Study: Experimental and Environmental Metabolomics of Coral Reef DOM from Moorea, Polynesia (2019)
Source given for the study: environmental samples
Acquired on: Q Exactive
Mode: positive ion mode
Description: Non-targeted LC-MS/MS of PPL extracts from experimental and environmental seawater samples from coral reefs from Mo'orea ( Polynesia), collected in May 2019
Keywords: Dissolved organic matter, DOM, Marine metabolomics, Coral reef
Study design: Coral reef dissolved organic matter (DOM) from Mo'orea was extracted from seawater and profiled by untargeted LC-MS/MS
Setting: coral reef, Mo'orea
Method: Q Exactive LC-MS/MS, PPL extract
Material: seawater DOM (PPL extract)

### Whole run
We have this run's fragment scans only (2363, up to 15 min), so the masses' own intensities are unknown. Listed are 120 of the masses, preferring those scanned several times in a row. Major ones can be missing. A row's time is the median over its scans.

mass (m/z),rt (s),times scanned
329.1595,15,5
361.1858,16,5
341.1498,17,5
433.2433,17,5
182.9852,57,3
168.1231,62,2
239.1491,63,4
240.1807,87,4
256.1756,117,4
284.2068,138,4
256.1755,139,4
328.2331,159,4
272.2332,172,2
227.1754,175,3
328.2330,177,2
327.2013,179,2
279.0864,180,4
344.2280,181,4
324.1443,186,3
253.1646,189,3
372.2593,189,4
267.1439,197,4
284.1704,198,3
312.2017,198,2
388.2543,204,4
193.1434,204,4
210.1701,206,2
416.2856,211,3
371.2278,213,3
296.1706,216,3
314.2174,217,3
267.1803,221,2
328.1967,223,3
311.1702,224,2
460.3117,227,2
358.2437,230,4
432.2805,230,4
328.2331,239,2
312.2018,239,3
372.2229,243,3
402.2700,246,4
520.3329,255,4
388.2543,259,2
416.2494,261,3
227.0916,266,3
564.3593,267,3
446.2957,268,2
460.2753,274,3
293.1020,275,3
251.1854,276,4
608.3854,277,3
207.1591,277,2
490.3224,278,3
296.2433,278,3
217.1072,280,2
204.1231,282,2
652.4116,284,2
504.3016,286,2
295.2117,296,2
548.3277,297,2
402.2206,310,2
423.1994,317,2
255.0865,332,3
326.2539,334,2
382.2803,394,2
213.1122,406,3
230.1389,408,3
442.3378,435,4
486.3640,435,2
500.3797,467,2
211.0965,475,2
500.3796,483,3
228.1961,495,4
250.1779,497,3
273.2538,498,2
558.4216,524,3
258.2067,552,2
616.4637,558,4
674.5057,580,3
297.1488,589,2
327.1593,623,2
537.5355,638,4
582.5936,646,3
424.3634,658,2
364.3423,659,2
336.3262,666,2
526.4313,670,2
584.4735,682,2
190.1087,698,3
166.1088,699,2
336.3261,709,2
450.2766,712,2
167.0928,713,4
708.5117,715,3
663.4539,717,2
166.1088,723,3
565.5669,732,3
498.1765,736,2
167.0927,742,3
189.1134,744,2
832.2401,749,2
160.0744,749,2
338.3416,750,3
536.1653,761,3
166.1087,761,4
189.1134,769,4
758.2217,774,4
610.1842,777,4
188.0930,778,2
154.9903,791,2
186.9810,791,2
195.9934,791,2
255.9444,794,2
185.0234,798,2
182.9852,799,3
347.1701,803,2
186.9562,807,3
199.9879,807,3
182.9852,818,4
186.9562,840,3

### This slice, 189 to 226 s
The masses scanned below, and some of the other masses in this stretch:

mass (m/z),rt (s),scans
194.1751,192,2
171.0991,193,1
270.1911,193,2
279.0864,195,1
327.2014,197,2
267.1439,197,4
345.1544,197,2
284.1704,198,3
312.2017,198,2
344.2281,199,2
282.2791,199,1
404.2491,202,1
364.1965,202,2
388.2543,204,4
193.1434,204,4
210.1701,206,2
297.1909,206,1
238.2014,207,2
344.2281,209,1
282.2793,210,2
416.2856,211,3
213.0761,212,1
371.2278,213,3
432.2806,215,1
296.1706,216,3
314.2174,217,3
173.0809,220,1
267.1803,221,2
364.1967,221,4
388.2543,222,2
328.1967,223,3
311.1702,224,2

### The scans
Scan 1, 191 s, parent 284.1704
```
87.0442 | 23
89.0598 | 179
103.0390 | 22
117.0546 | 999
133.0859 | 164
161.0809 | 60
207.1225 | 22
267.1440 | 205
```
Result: Tentatively COC(=O)COCCOCCOCCOCCO (C11H22O7, [M+NH4]+). Estimated probability 0.69. Class: Carboxylic acids and derivatives.
Possible structures for C11H22O7 [M+NH4]+ (probability):
  COC(=O)COCCOCCOCCOCCO, p=0.69
  none of these, p=0.31
Fragment ions:
  89.0598 = C4H9O2+
  117.0546 = C5H9O3+
  133.0859 = C6H13O3+
  267.1440 = C11H23O7+

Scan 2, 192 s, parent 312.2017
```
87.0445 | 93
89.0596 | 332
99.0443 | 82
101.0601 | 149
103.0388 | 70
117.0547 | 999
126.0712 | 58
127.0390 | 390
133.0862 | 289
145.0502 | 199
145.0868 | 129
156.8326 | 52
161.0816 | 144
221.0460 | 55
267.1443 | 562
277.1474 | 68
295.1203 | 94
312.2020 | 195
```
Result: Likely formula C13H26O7 ([M+NH4]+, ion C13H30NO7+). Estimated probability 0.86.
Possible structures for C13H26O7 [M+NH4]+ (probability):
  CCOCCOCCOCCOCCOCC(=O)OC, p=0.08
  CCOC(=O)CCOCCOCCOCCOCCO, p=0.07
  none of these, p=0.85
Fragment ions:
  87.0445 = C4H7O2+
  89.0596 = C4H9O2+
  99.0443 = C5H7O2+
  101.0601 = C5H9O2+
  103.0388 = C4H7O3+
  117.0547 = C5H9O3+
  127.0390 = C6H7O3+
  133.0862 = C6H13O3+
  145.0502 = C6H9O4+
  145.0868 = C7H13O3+
  161.0816 = C7H13O4+
  267.1443 = C11H23O7+
  312.2020 = C13H30NO7+ precursor

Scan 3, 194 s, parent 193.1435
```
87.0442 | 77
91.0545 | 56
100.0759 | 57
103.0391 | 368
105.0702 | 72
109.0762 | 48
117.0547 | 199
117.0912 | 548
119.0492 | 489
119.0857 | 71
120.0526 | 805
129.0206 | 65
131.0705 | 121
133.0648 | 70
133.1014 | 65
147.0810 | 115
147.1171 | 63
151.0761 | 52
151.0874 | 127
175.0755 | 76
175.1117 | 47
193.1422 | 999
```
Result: Likely formula C9H20O4 ([M+H]+, ion C9H21O4+).

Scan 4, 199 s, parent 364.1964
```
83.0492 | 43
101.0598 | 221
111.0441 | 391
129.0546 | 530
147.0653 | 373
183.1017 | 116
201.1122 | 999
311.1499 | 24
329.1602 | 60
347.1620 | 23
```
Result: [M+NH4]+ of C16H26O8; a weak lead is 6-[4-(5-carboxypentanoyloxy)butoxy]-6-oxohexanoic acid, O=C(O)CCCCC(=O)OCCCCOC(=O)CCCCC(=O)O or something close to it. Estimated probability 0.51.
Possible structures for C16H26O8 [M+NH4]+ (probability):
  6-[4-(5-carboxypentanoyloxy)butoxy]-6-oxohexanoic acid, O=C(O)CCCCC(=O)OCCCCOC(=O)CCCCC(=O)O, p=0.41
  6-[3-(5-carboxypentanoyloxy)butoxy]-6-oxohexanoic acid, CC(CCOC(=O)CCCCC(=O)O)OC(=O)CCCCC(=O)O, p=0.15
  none of these, p=0.44
Fragment ions:
  83.0492 = C5H7O+
  101.0598 = C5H9O2+
  111.0441 = C6H7O2+
  129.0546 = C6H9O3+
  147.0653 = C6H11O4+
  183.1017 = C10H15O3+
  201.1122 = C10H17O4+
  329.1602 = C16H25O7+

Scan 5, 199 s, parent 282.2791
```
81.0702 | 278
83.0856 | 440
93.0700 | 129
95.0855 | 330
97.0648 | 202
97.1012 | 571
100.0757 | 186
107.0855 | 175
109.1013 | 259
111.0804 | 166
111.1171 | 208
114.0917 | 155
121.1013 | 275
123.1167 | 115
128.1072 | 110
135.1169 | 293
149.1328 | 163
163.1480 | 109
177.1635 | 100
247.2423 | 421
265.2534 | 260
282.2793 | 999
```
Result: A weak lead: FA 18:1 amide, C18H35NO, [M+H]+. Estimated probability 0.64.
Fragment ions:
  81.0702 = C6H9+
  83.0856 = C6H11+
  93.0700 = C7H9+
  95.0855 = C7H11+
  97.0648 = C6H9O+
  97.1012 = C7H13+
  100.0757 = C5H10NO+
  107.0855 = C8H11+
  109.1013 = C8H13+
  111.0804 = C7H11O+
  111.1171 = C8H15+
  114.0917 = C6H12NO+
  121.1013 = C9H13+
  123.1167 = C9H15+
  128.1072 = C7H14NO+
  135.1169 = C10H15+
  149.1328 = C11H17+
  247.2423 = C18H31+
  265.2534 = C18H33O+
  282.2793 = C18H36NO+ precursor

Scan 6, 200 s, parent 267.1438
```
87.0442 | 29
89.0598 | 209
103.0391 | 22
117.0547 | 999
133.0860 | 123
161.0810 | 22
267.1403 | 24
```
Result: Elutes with scan 1, and together they fit one molecule, C11H22O7, as [M+NH4]+ there and [M+H]+ here. The ion is then C11H23O7+.
Fragment ions:
  89.0598 = C4H9O2+
  117.0547 = C5H9O3+
  133.0860 = C6H13O3+

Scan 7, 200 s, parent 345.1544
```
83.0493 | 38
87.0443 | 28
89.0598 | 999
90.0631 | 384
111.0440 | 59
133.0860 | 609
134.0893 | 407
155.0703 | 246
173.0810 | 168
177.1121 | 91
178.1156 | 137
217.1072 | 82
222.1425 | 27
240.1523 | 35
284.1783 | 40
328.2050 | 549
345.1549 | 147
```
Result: Tentative composition C16H25O8+. May be an in-source fragment. Estimated probability 0.51.
Fragment ions:
  89.0598 = C4H9O2+
  111.0440 = C6H7O2+
  133.0860 = C6H13O3+
  155.0703 = C8H11O3+
  173.0810 = C8H13O4+
  177.1121 = C8H17O4+
  217.1072 = C10H17O5+
  345.1549 = C16H25O8+ precursor

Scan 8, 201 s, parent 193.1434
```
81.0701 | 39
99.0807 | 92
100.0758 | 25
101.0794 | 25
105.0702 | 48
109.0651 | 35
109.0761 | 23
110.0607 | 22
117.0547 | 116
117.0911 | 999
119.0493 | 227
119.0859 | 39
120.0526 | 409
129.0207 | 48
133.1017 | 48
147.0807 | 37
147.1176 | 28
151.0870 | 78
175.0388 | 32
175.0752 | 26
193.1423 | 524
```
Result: Likely formula C9H20O4 ([M+H]+, ion C9H21O4+). Estimated probability 0.95.
Possible structures for C9H20O4 [M+H]+ (probability):
  3-[3-(3-hydroxypropoxy)propoxy]propan-1-ol, OCCCOCCCOCCCO, p=0.06
  1-[2-(2-hydroxypropoxy)propoxy]propan-2-ol, CC(O)COCC(C)OCC(C)O, p=0.06
  2-[2-(2-hydroxypropoxy)propoxy]propan-1-ol, CC(O)COC(C)COC(C)CO, p=0.04
  2-[1-(2-hydroxypropoxy)propan-2-yloxy]propan-1-ol, CC(O)COCC(C)OC(C)CO, p=0.04
  none of these, p=0.80
Fragment ions:
  99.0807 = C6H11O+
  105.0702 = C8H9+
  117.0911 = C6H13O2+
  193.1423 = C9H21O4+ precursor

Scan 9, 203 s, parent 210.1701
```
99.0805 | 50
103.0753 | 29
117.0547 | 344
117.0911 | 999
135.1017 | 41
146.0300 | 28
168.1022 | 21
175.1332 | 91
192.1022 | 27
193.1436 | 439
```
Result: Elutes with scan 3, and together they fit one molecule, C9H20O4, as [M+H]+ there and [M+NH4]+ here. That would make the ion C9H24NO4+.
Fragment ions:
  99.0805 = C6H11O+
  117.0911 = C6H13O2+
  135.1017 = C6H15O3+
  175.1332 = C9H19O3+
  193.1436 = C9H21O4+

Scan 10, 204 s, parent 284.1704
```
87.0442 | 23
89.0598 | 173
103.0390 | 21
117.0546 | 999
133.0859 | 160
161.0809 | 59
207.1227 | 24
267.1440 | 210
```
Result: Tentatively COC(=O)COCCOCCOCCOCCO (C11H22O7, [M+NH4]+). Estimated probability 0.69.
Possible structures for C11H22O7 [M+NH4]+ (probability):
  COC(=O)COCCOCCOCCOCCO, p=0.69
  none of these, p=0.31
Fragment ions:
  89.0598 = C4H9O2+
  117.0546 = C5H9O3+
  133.0859 = C6H13O3+
  267.1440 = C11H23O7+

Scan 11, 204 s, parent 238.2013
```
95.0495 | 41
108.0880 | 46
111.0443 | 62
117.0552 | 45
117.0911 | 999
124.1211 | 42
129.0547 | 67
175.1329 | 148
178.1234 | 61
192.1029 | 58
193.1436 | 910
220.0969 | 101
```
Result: Tentative composition C11H28NO4+. Estimated probability 0.67. Class: Organooxygen compounds.
Possible structures for C11H24O4 [M+NH4]+ (probability):
  1-[1-(1-ethoxypropan-2-yloxy)propan-2-yloxy]propan-2-ol, CCOCC(C)OCC(C)OCC(C)O, p=0.12
  3-[3-(3-ethoxypropoxy)propoxy]propan-1-ol, CCOCCCOCCCOCCCO, p=0.05
  none of these, p=0.83
Fragment ions:
  95.0495 = C6H7O+
  117.0552 = C5H9O3+
  117.0911 = C6H13O2+
  175.1329 = C9H19O3+
  193.1436 = C9H21O4+

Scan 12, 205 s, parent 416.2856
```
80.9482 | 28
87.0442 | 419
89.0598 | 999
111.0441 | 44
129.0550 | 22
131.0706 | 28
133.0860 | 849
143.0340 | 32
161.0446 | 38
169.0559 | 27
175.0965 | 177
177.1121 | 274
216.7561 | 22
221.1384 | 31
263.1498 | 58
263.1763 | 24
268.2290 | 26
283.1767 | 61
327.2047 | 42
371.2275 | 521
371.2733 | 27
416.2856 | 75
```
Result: Likely formula C18H38O9 ([M+NH4]+, ion C18H42NO9+). Estimated probability 0.82. Class: Organooxygen compounds.
Possible structures for C18H38O9 [M+NH4]+ (probability):
  3,6,9,12,15,18,21,24-octaoxahexacosan-1-ol, CCOCCOCCOCCOCCOCCOCCOCCOCCO, p=0.41
  none of these, p=0.59
Fragment ions:
  87.0442 = C4H7O2+
  89.0598 = C4H9O2+
  111.0441 = C6H7O2+
  133.0860 = C6H13O3+
  175.0965 = C8H15O4+
  177.1121 = C8H17O4+
  371.2275 = C16H35O9+
  416.2856 = C18H42NO9+ precursor

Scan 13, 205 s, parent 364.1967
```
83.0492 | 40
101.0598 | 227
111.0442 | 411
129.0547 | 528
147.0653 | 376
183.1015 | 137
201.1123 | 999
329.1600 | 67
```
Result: [M+NH4]+ of C16H26O8; a weak lead is 6-[4-(5-carboxypentanoyloxy)butoxy]-6-oxohexanoic acid, O=C(O)CCCCC(=O)OCCCCOC(=O)CCCCC(=O)O or something close to it. Estimated probability 0.51.
Possible structures for C16H26O8 [M+NH4]+ (probability):
  6-[4-(5-carboxypentanoyloxy)butoxy]-6-oxohexanoic acid, O=C(O)CCCCC(=O)OCCCCOC(=O)CCCCC(=O)O, p=0.41
  6-[3-(5-carboxypentanoyloxy)butoxy]-6-oxohexanoic acid, CC(CCOC(=O)CCCCC(=O)O)OC(=O)CCCCC(=O)O, p=0.15
  none of these, p=0.44
Fragment ions:
  83.0492 = C5H7O+
  101.0598 = C5H9O2+
  111.0442 = C6H7O2+
  129.0547 = C6H9O3+
  147.0653 = C6H11O4+
  183.1015 = C10H15O3+
  201.1123 = C10H17O4+
  329.1600 = C16H25O7+

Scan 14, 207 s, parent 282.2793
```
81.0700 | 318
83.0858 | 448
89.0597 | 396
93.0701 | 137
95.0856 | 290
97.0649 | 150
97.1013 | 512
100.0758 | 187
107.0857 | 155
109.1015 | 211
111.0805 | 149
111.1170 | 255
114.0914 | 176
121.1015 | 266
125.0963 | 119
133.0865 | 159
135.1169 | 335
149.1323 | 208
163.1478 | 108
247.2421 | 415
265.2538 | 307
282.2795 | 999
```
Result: A weak lead: FA 18:1 amide, C18H35NO, [M+H]+. Estimated probability 0.63.
Fragment ions:
  81.0700 = C6H9+
  83.0858 = C6H11+
  93.0701 = C7H9+
  95.0856 = C7H11+
  97.0649 = C6H9O+
  97.1013 = C7H13+
  100.0758 = C5H10NO+
  107.0857 = C8H11+
  109.1015 = C8H13+
  111.0805 = C7H11O+
  111.1170 = C8H15+
  114.0914 = C6H12NO+
  121.1015 = C9H13+
  125.0963 = C8H13O+
  135.1169 = C10H15+
  149.1323 = C11H17+
  247.2421 = C18H31+
  265.2538 = C18H33O+
  282.2795 = C18H36NO+ precursor

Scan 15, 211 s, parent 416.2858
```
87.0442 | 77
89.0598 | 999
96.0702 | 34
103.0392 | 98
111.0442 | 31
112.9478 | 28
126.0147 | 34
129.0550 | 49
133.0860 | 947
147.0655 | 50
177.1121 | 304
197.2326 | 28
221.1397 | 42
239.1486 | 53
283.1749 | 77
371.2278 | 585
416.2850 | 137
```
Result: Likely formula C18H38O9 ([M+NH4]+, ion C18H42NO9+). Estimated probability 0.83.
Possible structures for C18H38O9 [M+NH4]+ (probability):
  3,6,9,12,15,18,21,24-octaoxahexacosan-1-ol, CCOCCOCCOCCOCCOCCOCCOCCOCCO, p=0.41
  none of these, p=0.59
Fragment ions:
  87.0442 = C4H7O2+
  89.0598 = C4H9O2+
  103.0392 = C4H7O3+
  129.0550 = C6H9O3+
  133.0860 = C6H13O3+
  147.0655 = C6H11O4+
  177.1121 = C8H17O4+
  239.1486 = C10H23O6+
  283.1749 = C12H27O7+
  371.2278 = C16H35O9+
  416.2850 = C18H42NO9+ precursor

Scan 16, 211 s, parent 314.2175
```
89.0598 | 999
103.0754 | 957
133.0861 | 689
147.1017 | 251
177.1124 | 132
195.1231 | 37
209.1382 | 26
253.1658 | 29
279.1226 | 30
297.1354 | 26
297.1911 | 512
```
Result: [M+NH4]+ of C13H28O7, probably hexaethylene glycol monomethyl ether, COCCOCCOCCOCCOCCOCCO. Estimated probability 0.80. Class: Organooxygen compounds.
Possible structures for C13H28O7 [M+NH4]+ (probability):
  hexaethylene glycol monomethyl ether, COCCOCCOCCOCCOCCOCCO, p=0.80
  none of these, p=0.20
Fragment ions:
  89.0598 = C4H9O2+
  103.0754 = C5H11O2+
  133.0861 = C6H13O3+
  147.1017 = C7H15O3+
  297.1911 = C13H29O7+

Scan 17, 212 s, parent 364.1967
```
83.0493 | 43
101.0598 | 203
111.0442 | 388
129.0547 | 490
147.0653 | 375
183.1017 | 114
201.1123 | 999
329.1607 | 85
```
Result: [M+NH4]+ of C16H26O8; a weak lead is 6-[4-(5-carboxypentanoyloxy)butoxy]-6-oxohexanoic acid, O=C(O)CCCCC(=O)OCCCCOC(=O)CCCCC(=O)O or something close to it. Estimated probability 0.51. Class: Carboxylic acids and derivatives.
Possible structures for C16H26O8 [M+NH4]+ (probability):
  6-[4-(5-carboxypentanoyloxy)butoxy]-6-oxohexanoic acid, O=C(O)CCCCC(=O)OCCCCOC(=O)CCCCC(=O)O, p=0.41
  6-[3-(5-carboxypentanoyloxy)butoxy]-6-oxohexanoic acid, CC(CCOC(=O)CCCCC(=O)O)OC(=O)CCCCC(=O)O, p=0.15
  none of these, p=0.44
Fragment ions:
  83.0493 = C5H7O+
  101.0598 = C5H9O2+
  111.0442 = C6H7O2+
  129.0547 = C6H9O3+
  147.0653 = C6H11O4+
  183.1017 = C10H15O3+
  201.1123 = C10H17O4+
  329.1607 = C16H25O7+

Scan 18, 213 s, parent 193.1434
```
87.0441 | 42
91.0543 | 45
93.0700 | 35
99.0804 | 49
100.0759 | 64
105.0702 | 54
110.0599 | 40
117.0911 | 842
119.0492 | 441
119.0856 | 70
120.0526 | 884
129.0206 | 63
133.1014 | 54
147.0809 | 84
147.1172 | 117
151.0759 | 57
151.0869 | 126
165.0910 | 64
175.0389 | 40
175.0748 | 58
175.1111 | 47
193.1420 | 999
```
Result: Small ions: 117.0911 C6H13O2+. Formula: undetermined. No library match.

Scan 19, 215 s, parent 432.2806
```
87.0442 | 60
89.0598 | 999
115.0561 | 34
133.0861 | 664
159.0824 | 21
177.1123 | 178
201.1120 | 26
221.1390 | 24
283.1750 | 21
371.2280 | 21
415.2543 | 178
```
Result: [M+NH4]+ of C18H38O10, probably Nonaethylene glycol, OCCOCCOCCOCCOCCOCCOCCOCCOCCO. Estimated probability 0.88.
Possible structures for C18H38O10 [M+NH4]+ (probability):
  Nonaethylene glycol, OCCOCCOCCOCCOCCOCCOCCOCCOCCO, p=0.88
  none of these, p=0.12
Fragment ions:
  87.0442 = C4H7O2+
  89.0598 = C4H9O2+
  133.0861 = C6H13O3+
  177.1123 = C8H17O4+
  415.2543 = C18H39O10+

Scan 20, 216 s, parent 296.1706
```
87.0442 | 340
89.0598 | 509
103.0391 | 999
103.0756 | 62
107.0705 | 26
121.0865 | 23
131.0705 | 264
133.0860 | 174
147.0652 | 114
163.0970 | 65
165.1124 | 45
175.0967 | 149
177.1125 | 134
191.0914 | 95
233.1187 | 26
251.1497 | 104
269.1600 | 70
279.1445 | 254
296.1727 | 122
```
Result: Tentatively 1,4,7,10,13,16-hexaoxacyclooctadecan-2-one, O=C1COCCOCCOCCOCCOCCO1 (C12H22O7, [M+NH4]+). Estimated probability 0.66.
Possible structures for C12H22O7 [M+NH4]+ (probability):
  1,4,7,10,13,16-hexaoxacyclooctadecan-2-one, O=C1COCCOCCOCCOCCOCCO1, p=0.66
  none of these, p=0.34
Fragment ions:
  87.0442 = C4H7O2+
  89.0598 = C4H9O2+
  103.0391 = C4H7O3+
  103.0756 = C5H11O2+
  131.0705 = C6H11O3+
  133.0860 = C6H13O3+
  147.0652 = C6H11O4+
  163.0970 = C7H15O4+
  165.1124 = C7H17O4+
  175.0967 = C8H15O4+
  177.1125 = C8H17O4+
  191.0914 = C8H15O5+
  251.1497 = C11H23O6+
  269.1600 = C11H25O7+
  279.1445 = C12H23O7+
  296.1727 = C12H26NO7+ precursor

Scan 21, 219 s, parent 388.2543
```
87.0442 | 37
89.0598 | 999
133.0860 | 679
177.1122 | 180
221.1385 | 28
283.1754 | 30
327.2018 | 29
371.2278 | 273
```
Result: [M+NH4]+ of C16H34O9: Octaethylene glycol, OCCOCCOCCOCCOCCOCCOCCOCCO. Estimated probability 0.91.
Possible structures for C16H34O9 [M+NH4]+ (probability):
  Octaethylene glycol, OCCOCCOCCOCCOCCOCCOCCOCCO, p=0.91
  none of these, p=0.09
Fragment ions:
  89.0598 = C4H9O2+
  133.0860 = C6H13O3+
  177.1122 = C8H17O4+
  371.2278 = C16H35O9+

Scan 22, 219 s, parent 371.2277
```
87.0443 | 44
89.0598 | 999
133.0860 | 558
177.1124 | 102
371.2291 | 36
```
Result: The ion is C16H35O9+. Estimated probability 0.99.
Fragment ions:
  87.0443 = C4H7O2+
  89.0598 = C4H9O2+
  133.0860 = C6H13O3+
  177.1124 = C8H17O4+
  371.2291 = C16H35O9+ precursor

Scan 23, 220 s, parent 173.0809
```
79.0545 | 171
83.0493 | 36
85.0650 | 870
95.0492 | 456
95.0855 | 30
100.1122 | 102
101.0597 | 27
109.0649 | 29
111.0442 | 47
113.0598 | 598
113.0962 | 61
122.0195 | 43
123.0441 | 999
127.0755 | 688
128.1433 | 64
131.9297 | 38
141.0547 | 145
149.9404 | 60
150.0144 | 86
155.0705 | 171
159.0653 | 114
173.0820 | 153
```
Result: The ion is C8H13O4+. Estimated probability 1.00.
Fragment ions:
  79.0545 = C6H7+
  85.0650 = C5H9O+
  95.0492 = C6H7O+
  111.0442 = C6H7O2+
  113.0598 = C6H9O2+
  123.0441 = C7H7O2+
  127.0755 = C7H11O2+
  141.0547 = C7H9O3+
  155.0705 = C8H11O3+
  159.0653 = C7H11O4+
  173.0820 = C8H13O4+ precursor

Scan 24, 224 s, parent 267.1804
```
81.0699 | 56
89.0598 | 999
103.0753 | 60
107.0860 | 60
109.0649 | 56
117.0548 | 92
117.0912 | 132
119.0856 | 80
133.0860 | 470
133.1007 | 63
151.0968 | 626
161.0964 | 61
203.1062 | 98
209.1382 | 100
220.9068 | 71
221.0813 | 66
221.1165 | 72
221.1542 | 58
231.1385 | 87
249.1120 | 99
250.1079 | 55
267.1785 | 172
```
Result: Likely formula C12H26O6 ([M+H]+, ion C12H27O6+). Estimated probability 0.96.
Fragment ions:
  81.0699 = C6H9+
  89.0598 = C4H9O2+
  103.0753 = C5H11O2+
  107.0860 = C8H11+
  109.0649 = C7H9O+
  117.0548 = C5H9O3+
  117.0912 = C6H13O2+
  119.0856 = C9H11+
  133.0860 = C6H13O3+
  133.1007 = C10H13+
  151.0968 = C6H15O4+
  209.1382 = C9H21O5+
  267.1785 = C12H27O6+ precursor

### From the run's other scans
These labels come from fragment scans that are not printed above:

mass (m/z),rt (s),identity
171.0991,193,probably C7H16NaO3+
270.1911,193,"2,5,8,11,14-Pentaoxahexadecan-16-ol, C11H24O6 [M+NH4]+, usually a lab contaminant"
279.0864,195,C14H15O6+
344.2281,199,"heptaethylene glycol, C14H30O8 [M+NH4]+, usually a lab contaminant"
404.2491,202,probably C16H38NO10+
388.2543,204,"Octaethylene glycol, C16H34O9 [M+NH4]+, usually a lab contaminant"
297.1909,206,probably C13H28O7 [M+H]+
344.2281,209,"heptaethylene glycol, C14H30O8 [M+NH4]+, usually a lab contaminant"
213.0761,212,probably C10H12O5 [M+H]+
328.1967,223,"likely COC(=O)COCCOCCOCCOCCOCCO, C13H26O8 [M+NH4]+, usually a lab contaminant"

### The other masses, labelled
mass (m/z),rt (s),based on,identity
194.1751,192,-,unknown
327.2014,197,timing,"probably [M+H]+ of the molecule that gives 344.2281 (heptaethylene glycol), usually a lab contaminant"
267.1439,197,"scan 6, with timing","probably [M+H]+ of the molecule that gives 284.1704 (tentatively COC(=O)COCCOCCOCCOCCO), usually a lab contaminant"
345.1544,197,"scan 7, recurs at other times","tentatively C16H25O8+ (perhaps background, or a peak's tail)"
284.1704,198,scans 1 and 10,"tentatively COC(=O)COCCOCCOCCOCCO, C11H22O7 [M+NH4]+, usually a lab contaminant"
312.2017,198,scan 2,probably C13H26O7 [M+NH4]+
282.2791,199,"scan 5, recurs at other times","tentatively FA 18:1 amide, C18H35NO [M+H]+, usually a lab contaminant (perhaps background, or a peak's tail)"
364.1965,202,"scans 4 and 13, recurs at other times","tentatively 6-[4-(5-carboxypentanoyloxy)butoxy]-6-oxohexanoic acid or an isomer, C16H26O8 [M+NH4]+, usually a lab contaminant (perhaps background, or a peak's tail)"
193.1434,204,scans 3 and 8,probably C9H20O4 [M+H]+
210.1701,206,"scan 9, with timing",probably [M+NH4]+ of the molecule that gives 193.1434 (C9H20O4)
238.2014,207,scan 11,tentatively C11H28NO4+
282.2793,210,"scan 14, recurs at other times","tentatively FA 18:1 amide, C18H35NO [M+H]+, usually a lab contaminant (perhaps background, or a peak's tail)"
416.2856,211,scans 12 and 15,"probably C18H38O9 [M+NH4]+, in a PEG-type series, so probably a contaminant"
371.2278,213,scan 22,C16H35O9+
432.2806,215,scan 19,"likely Nonaethylene glycol, C18H38O10 [M+NH4]+, usually a lab contaminant"
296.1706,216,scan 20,"tentatively 1,4,7,10,13,16-hexaoxacyclooctadecan-2-one, C12H22O7 [M+NH4]+, usually a lab contaminant"
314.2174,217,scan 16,"likely hexaethylene glycol monomethyl ether, C13H28O7 [M+NH4]+, usually a lab contaminant"
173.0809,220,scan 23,C8H13O4+
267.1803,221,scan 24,probably C12H26O6 [M+H]+
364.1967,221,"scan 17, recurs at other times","tentatively 6-[4-(5-carboxypentanoyloxy)butoxy]-6-oxohexanoic acid or an isomer, C16H26O8 [M+NH4]+, usually a lab contaminant (perhaps background, or a peak's tail)"
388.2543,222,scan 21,"Octaethylene glycol, C16H34O9 [M+NH4]+, usually a lab contaminant"
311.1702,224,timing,"probably [M+H]+ of the molecule that gives 328.1967 (likely COC(=O)COCCOCCOCCOCCOCCO), usually a lab contaminant"

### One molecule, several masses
- At 198 s, 2 masses probably come from one molecule, tentatively COC(=O)COCCOCCOCCOCCO (C11H22O7), usually a lab contaminant: 284.1704 [M+NH4]+ and 267.1439 [M+H]+.
- At 199 s, 2 masses probably come from one molecule, heptaethylene glycol (C14H30O8), usually a lab contaminant: 344.2281 [M+NH4]+ and 327.2014 [M+H]+.
- At 204 s, 2 masses probably come from one molecule, C9H20O4: 193.1434 [M+H]+ and 210.1701 [M+NH4]+.
- At 223 s, 2 masses probably come from one molecule, likely COC(=O)COCCOCCOCCOCCOCCO (C13H26O8), usually a lab contaminant: 328.1967 [M+NH4]+ and 311.1702 [M+H]+.